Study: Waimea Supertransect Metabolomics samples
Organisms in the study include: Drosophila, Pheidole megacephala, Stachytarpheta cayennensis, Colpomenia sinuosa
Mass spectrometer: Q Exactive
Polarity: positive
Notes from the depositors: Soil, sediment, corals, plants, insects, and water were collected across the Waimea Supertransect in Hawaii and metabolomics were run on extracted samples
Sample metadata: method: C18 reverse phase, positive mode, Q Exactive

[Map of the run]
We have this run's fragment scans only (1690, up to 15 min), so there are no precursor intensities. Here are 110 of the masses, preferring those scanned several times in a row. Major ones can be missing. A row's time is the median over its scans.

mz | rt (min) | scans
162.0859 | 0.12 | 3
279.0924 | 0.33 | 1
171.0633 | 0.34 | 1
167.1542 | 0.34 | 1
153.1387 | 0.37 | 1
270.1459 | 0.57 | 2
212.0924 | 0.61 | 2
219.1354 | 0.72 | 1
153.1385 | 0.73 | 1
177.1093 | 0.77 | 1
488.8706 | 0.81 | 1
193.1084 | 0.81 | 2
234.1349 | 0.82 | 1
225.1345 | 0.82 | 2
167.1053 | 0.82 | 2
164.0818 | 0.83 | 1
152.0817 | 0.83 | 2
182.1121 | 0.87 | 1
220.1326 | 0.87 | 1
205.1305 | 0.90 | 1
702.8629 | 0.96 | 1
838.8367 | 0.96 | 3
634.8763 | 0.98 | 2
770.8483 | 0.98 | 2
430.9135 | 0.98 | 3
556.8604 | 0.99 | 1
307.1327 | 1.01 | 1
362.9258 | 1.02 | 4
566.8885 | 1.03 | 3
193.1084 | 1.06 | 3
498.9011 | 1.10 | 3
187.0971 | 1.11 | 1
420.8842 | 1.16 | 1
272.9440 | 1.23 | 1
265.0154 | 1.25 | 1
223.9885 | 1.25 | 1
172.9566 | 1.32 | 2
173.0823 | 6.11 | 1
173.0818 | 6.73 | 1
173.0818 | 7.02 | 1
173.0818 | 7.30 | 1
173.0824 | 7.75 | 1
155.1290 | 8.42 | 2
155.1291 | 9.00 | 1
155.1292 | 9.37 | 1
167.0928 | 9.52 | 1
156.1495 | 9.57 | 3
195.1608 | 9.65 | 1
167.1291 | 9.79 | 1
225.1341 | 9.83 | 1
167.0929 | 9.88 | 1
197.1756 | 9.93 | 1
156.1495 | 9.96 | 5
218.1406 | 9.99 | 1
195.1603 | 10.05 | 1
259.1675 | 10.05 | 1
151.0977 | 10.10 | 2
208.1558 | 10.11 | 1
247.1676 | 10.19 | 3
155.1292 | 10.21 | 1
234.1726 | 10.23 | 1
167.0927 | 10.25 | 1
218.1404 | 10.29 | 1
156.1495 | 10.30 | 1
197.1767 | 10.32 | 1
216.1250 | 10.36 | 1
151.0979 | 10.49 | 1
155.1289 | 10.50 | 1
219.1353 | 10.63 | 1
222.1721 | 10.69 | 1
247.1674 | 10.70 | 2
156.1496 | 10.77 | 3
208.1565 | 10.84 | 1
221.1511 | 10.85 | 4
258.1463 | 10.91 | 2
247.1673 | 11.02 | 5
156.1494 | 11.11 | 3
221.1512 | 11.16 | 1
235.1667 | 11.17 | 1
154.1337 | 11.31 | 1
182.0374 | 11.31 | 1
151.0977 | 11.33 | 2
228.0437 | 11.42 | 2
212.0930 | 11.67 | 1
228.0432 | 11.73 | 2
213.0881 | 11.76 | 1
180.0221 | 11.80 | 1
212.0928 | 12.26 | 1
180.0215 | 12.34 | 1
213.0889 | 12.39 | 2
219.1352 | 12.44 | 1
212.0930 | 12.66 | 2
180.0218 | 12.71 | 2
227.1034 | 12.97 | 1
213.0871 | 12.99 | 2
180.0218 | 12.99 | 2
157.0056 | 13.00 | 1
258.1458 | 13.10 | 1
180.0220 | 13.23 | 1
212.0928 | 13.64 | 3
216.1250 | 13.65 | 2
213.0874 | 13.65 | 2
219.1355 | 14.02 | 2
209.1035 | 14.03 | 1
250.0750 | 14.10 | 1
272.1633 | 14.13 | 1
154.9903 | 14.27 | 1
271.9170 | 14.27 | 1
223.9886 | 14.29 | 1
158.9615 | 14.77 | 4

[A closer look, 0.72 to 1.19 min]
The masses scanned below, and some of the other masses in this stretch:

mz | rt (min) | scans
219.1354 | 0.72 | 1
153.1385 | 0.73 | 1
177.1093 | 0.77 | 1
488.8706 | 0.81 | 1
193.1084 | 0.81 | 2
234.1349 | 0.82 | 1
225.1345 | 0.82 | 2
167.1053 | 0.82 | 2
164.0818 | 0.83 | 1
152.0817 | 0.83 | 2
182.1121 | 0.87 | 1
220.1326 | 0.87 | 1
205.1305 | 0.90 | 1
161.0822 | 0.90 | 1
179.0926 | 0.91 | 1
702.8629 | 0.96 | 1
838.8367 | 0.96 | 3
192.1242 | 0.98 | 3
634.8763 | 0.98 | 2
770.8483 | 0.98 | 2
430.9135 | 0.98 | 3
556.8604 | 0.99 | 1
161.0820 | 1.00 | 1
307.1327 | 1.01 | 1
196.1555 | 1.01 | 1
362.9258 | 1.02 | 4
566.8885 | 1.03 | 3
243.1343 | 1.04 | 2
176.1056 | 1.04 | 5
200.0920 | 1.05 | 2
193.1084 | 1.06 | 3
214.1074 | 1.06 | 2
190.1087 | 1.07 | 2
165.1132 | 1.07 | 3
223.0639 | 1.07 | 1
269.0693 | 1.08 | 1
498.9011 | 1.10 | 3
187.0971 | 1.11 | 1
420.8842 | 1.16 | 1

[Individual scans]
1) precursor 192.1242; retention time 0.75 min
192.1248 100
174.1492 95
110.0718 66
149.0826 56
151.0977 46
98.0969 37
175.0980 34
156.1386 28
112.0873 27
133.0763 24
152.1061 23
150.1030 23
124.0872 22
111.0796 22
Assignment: The ion is C8H18NO4+. A better scan would help confirm this.

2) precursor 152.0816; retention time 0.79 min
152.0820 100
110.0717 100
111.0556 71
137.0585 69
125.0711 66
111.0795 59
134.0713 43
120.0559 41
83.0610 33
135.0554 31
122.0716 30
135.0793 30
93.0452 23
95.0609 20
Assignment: The ion is C7H10N3O+. Estimated probability 0.91.
Assigned peaks: 83.0610 C4H7N2+; 93.0452 C5H5N2+; 95.0609 C5H7N2+; 110.0717 C5H8N3+; 111.0556 C5H7N2O+; 125.0711 C6H9N2O+; 135.0554 C7H7N2O+; 135.0793 C7H9N3+•; 137.0585 C6H7N3O+•; 152.0820 C7H10N3O+ precursor

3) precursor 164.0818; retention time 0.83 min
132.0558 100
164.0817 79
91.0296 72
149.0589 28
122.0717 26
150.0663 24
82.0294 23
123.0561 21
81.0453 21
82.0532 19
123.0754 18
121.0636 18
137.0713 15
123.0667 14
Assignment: Losses from the precursor: CH4O to 132.0558. Low-mass fragments fit 150.0663 C7H8N3O+, 132.0558 C7H6N3+, 123.0667 C5H7N4+, 123.0561 C6H7N2O+, 91.0296 C5H3N2+, 82.0294 C4H4NO+, 81.0453 C4H5N2+.

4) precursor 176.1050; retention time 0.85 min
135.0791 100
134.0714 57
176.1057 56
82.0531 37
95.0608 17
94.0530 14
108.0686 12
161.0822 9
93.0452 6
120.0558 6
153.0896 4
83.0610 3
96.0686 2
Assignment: No annotation.

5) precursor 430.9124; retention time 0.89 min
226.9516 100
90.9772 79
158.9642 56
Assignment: Likely salt cluster ion. Estimated probability 0.80.

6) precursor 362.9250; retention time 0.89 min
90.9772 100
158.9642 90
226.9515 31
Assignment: Likely salt cluster ion. Estimated probability 0.80.

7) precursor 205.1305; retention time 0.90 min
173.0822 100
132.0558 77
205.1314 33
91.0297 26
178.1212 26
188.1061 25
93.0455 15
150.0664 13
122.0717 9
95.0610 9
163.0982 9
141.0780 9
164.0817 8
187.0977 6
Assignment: Low-mass fragments fit 132.0558 C7H6N3+, 95.0610 C5H7N2+.

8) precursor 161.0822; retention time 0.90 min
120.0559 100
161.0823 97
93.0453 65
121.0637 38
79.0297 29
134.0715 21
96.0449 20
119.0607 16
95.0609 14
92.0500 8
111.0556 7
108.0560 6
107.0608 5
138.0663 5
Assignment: Low-mass fragments fit 119.0607 C7H7N2+, 108.0560 C5H6N3+, 107.0608 C6H7N2+, 96.0449 C5H6NO+, 95.0609 C5H7N2+, 93.0453 C5H5N2+, 92.0500 C6H6N+, 79.0297 C4H3N2+.

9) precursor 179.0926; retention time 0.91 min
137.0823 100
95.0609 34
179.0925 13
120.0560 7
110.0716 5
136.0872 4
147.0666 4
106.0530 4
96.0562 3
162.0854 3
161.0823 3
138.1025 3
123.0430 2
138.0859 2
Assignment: Low-mass fragments fit 95.0609 C5H7N2+.

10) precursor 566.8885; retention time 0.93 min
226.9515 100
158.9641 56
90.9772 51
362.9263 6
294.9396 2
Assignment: Likely salt cluster ion. Estimated probability 0.80.

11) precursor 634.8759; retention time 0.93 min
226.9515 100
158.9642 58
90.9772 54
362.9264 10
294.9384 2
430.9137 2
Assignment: Likely salt cluster ion. Estimated probability 0.80.

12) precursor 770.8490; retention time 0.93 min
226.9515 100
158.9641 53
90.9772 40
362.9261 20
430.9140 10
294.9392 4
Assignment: Likely salt cluster ion. A better scan would help confirm this. Estimated probability 0.69.

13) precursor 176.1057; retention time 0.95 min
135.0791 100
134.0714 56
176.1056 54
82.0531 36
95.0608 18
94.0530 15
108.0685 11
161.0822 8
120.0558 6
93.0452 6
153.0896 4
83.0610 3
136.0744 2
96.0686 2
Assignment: Unassigned.

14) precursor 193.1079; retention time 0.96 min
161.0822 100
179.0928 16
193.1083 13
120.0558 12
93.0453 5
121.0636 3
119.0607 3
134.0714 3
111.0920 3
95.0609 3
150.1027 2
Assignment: Low-mass fragments fit 161.0822 C8H9N4+.

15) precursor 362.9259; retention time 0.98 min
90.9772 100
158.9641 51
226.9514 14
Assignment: Likely salt cluster ion. Estimated probability 0.80.

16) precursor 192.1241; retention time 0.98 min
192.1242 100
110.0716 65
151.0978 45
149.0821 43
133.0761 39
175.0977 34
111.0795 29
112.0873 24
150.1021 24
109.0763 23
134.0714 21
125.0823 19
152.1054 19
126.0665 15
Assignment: Losses from the precursor: NH3 to 175.0977. Low-mass fragments fit 151.0978 C7H11N4+, 133.0761 C8H9N2+, 125.0823 C5H9N4+, 112.0873 C5H10N3+, 110.0716 C5H8N3+, 109.0763 C6H9N2+. Commonly read as 110.0716 (histidine immonium), though other structures fit.

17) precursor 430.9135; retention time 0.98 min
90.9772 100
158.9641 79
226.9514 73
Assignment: Likely salt cluster ion. Estimated probability 0.80.

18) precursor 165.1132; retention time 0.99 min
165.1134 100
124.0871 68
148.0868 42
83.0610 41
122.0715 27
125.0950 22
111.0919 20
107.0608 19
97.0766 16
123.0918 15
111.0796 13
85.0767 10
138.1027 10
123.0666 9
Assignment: Possibly a dimer of the ion at 83.0610. Losses from the precursor: NH3 to 148.0868, HCN to 138.1027, C3H6 to 123.0666. Low-mass fragments fit 138.1027 C7H12N3+, 123.0918 C7H11N2+, 123.0666 C5H7N4+, 111.0919 C6H11N2+, 107.0608 C6H7N2+, 97.0766 C5H9N2+, 85.0767 C4H9N2+, 83.0610 C4H7N2+.

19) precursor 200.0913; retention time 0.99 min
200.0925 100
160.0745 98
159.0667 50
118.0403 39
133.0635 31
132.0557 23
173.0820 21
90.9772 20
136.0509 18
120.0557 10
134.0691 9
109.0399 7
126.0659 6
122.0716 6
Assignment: Best ion formula, uncertain: C10H10N5+. Estimated probability 0.74.
Assigned peaks: 118.0403 C6H4N3+; 132.0557 C7H6N3+; 133.0635 C7H7N3+•; 159.0667 C8H7N4+; 160.0745 C8H8N4+•; 173.0820 C9H9N4+; 200.0925 C10H10N5+ precursor

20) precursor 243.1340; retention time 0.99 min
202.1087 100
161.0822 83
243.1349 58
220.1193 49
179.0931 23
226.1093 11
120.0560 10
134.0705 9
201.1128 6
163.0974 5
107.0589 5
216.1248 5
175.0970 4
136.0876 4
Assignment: Low-mass fragments fit 163.0974 C7H15O4+, 161.0822 C8H9N4+.

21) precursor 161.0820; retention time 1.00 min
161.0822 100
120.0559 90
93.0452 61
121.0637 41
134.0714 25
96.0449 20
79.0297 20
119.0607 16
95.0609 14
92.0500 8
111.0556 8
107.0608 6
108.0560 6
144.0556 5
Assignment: Low-mass fragments fit 144.0556 C8H6N3+, 119.0607 C7H7N2+, 108.0560 C5H6N3+, 107.0608 C6H7N2+, 96.0449 C5H6NO+, 95.0609 C5H7N2+, 93.0452 C5H5N2+, 92.0500 C6H6N+, 79.0297 C4H3N2+.

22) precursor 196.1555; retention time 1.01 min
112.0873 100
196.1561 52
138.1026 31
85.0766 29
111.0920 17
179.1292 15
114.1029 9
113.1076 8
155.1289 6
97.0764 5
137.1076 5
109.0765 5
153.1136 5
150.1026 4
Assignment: Best ion formula, uncertain: C9H18N5+. Estimated probability 0.73.
Assigned peaks: 85.0766 C4H9N2+; 97.0764 C5H9N2+; 109.0765 C6H9N2+; 111.0920 C6H11N2+; 112.0873 C5H10N3+; 113.1076 C6H13N2+; 114.1029 C5H12N3+; 137.1076 C8H13N2+; 138.1026 C7H12N3+; 150.1026 C8H12N3+; 153.1136 C7H13N4+; 155.1289 C7H15N4+; 179.1292 C9H15N4+; 196.1561 C9H18N5+ precursor

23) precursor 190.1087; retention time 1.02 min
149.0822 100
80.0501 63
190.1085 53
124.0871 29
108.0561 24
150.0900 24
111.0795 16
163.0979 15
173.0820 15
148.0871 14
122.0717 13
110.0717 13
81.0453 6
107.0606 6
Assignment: The ion is C8H16NO4+. A better scan would help confirm this. Estimated probability 0.93.
Assigned peaks: 80.0501 C5H6N+; 149.0822 C6H13O4+; 163.0979 C7H15O4+; 173.0820 C8H13O4+; 190.1085 C8H16NO4+ precursor

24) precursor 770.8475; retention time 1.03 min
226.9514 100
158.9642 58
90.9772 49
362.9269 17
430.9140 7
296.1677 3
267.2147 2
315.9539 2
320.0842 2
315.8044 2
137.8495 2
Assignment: Likely salt cluster ion. Estimated probability 0.74.

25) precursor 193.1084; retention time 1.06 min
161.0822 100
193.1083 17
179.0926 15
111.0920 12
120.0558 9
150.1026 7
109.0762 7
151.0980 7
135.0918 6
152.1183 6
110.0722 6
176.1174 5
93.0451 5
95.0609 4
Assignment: Best ion formula, uncertain: C8H17O5+. This ion alone may not settle the call. Estimated probability 0.58.
Assigned peaks: 161.0822 C7H13O4+; 179.0926 C7H15O5+; 193.1083 C8H17O5+ precursor

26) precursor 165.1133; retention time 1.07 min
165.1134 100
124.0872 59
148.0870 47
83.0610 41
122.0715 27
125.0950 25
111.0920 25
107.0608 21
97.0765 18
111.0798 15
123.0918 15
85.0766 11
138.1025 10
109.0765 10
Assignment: Possibly a dimer of the ion at 83.0610. Losses from the precursor: NH3 to 148.0870, HCN to 138.1025, 3 H2O to 111.0798. Low-mass fragments fit 148.0870 C8H10N3+, 138.1025 C7H12N3+, 123.0918 C7H11N2+, 111.0920 C6H11N2+, 109.0765 C6H9N2+, 107.0608 C6H7N2+, 97.0765 C5H9N2+, 85.0766 C4H9N2+, 83.0610 C4H7N2+.

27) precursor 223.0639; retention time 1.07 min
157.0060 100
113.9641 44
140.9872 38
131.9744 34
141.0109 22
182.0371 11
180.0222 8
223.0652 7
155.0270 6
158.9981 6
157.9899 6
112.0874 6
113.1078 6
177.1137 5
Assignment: Likely iron adduct ion: FeC8H18NONa+. Estimated probability 0.91.

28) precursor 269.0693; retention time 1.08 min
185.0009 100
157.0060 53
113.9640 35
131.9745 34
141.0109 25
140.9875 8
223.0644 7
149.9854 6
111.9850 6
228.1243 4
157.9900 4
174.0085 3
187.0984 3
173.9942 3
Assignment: Likely calcium adduct ion: CaC9H18O5Na+. Estimated probability 0.63.

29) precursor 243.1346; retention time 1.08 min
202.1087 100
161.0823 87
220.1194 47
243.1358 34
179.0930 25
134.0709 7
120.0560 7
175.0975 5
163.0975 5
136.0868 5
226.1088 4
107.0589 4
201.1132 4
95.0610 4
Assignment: Best ion formula, uncertain: C11H19N2O4+. A better scan would help confirm this. Estimated probability 0.81.
Assigned peaks: 161.0823 C7H13O4+; 163.0975 C7H15O4+; 175.0975 C8H15O4+; 202.1087 C9H16NO4+; 226.1088 C11H16NO4+; 243.1358 C11H19N2O4+ precursor

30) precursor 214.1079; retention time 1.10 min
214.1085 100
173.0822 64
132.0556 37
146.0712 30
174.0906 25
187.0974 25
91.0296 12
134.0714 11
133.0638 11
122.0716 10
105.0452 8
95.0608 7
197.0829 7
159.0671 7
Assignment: Losses from the precursor: HCN to 187.0974. Low-mass fragments fit 159.0671 C8H7N4+, 132.0556 C7H6N3+, 105.0452 C6H5N2+, 95.0608 C5H7N2+, 91.0296 C5H3N2+. Candidate ion formulas, none certain: C9H13N5Na+ 0.08.

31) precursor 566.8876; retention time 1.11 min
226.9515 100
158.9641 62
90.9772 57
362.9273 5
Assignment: Likely salt cluster ion. Estimated probability 0.80.

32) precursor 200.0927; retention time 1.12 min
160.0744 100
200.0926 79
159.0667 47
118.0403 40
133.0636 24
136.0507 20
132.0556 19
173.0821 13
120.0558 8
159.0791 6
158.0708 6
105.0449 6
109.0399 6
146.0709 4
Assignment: Losses from the precursor: HCN to 173.0821. Low-mass fragments fit 159.0667 C8H7N4+, 132.0556 C7H6N3+, 118.0403 C6H4N3+, 105.0449 C6H5N2+.

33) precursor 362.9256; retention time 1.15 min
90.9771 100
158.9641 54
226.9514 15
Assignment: Likely salt cluster ion. Estimated probability 0.80.

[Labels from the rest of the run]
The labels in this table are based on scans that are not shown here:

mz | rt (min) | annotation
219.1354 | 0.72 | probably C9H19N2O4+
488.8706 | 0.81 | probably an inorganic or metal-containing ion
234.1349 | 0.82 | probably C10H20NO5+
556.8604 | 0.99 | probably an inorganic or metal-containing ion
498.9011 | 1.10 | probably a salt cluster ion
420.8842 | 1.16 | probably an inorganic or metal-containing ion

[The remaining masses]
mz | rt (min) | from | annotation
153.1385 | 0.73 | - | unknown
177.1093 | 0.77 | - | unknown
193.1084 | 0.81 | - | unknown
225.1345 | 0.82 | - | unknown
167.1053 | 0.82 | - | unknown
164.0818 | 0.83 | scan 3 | unknown
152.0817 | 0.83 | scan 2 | C7H10N3O+
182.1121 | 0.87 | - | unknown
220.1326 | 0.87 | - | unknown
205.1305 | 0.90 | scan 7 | unknown
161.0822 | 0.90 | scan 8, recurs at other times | unknown (perhaps background, or a peak's tail)
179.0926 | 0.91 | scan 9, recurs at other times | unknown (perhaps background, or a peak's tail)
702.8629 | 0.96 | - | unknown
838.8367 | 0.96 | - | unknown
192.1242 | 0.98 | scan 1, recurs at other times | probably C8H18NO4+ (perhaps background, or a peak's tail)
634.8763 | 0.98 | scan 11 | probably a salt cluster ion
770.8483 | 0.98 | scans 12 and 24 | probably a salt cluster ion
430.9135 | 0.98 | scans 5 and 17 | probably a salt cluster ion
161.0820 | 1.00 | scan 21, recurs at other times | unknown (perhaps background, or a peak's tail)
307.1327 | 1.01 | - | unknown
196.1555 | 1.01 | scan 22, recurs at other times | tentatively C9H18N5+ (perhaps background, or a peak's tail)
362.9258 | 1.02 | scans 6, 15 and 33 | probably a salt cluster ion
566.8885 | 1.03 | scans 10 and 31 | probably a salt cluster ion
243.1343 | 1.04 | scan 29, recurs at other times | tentatively C11H19N2O4+ (perhaps background, or a peak's tail)
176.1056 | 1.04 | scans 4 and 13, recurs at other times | unknown (perhaps background, or a peak's tail)
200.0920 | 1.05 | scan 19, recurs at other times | tentatively C10H10N5+ (perhaps background, or a peak's tail)
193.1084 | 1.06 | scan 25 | tentatively C8H17O5+
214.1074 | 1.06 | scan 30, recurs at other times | unknown (perhaps background, or a peak's tail)
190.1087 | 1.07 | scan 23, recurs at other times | probably C8H16NO4+ (perhaps background, or a peak's tail)
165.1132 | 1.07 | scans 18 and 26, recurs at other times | unknown (perhaps background, or a peak's tail)
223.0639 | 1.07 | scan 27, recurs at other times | probably an iron adduct ion (perhaps background, or a peak's tail)
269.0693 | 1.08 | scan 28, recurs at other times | probably a calcium adduct ion (perhaps background, or a peak's tail)
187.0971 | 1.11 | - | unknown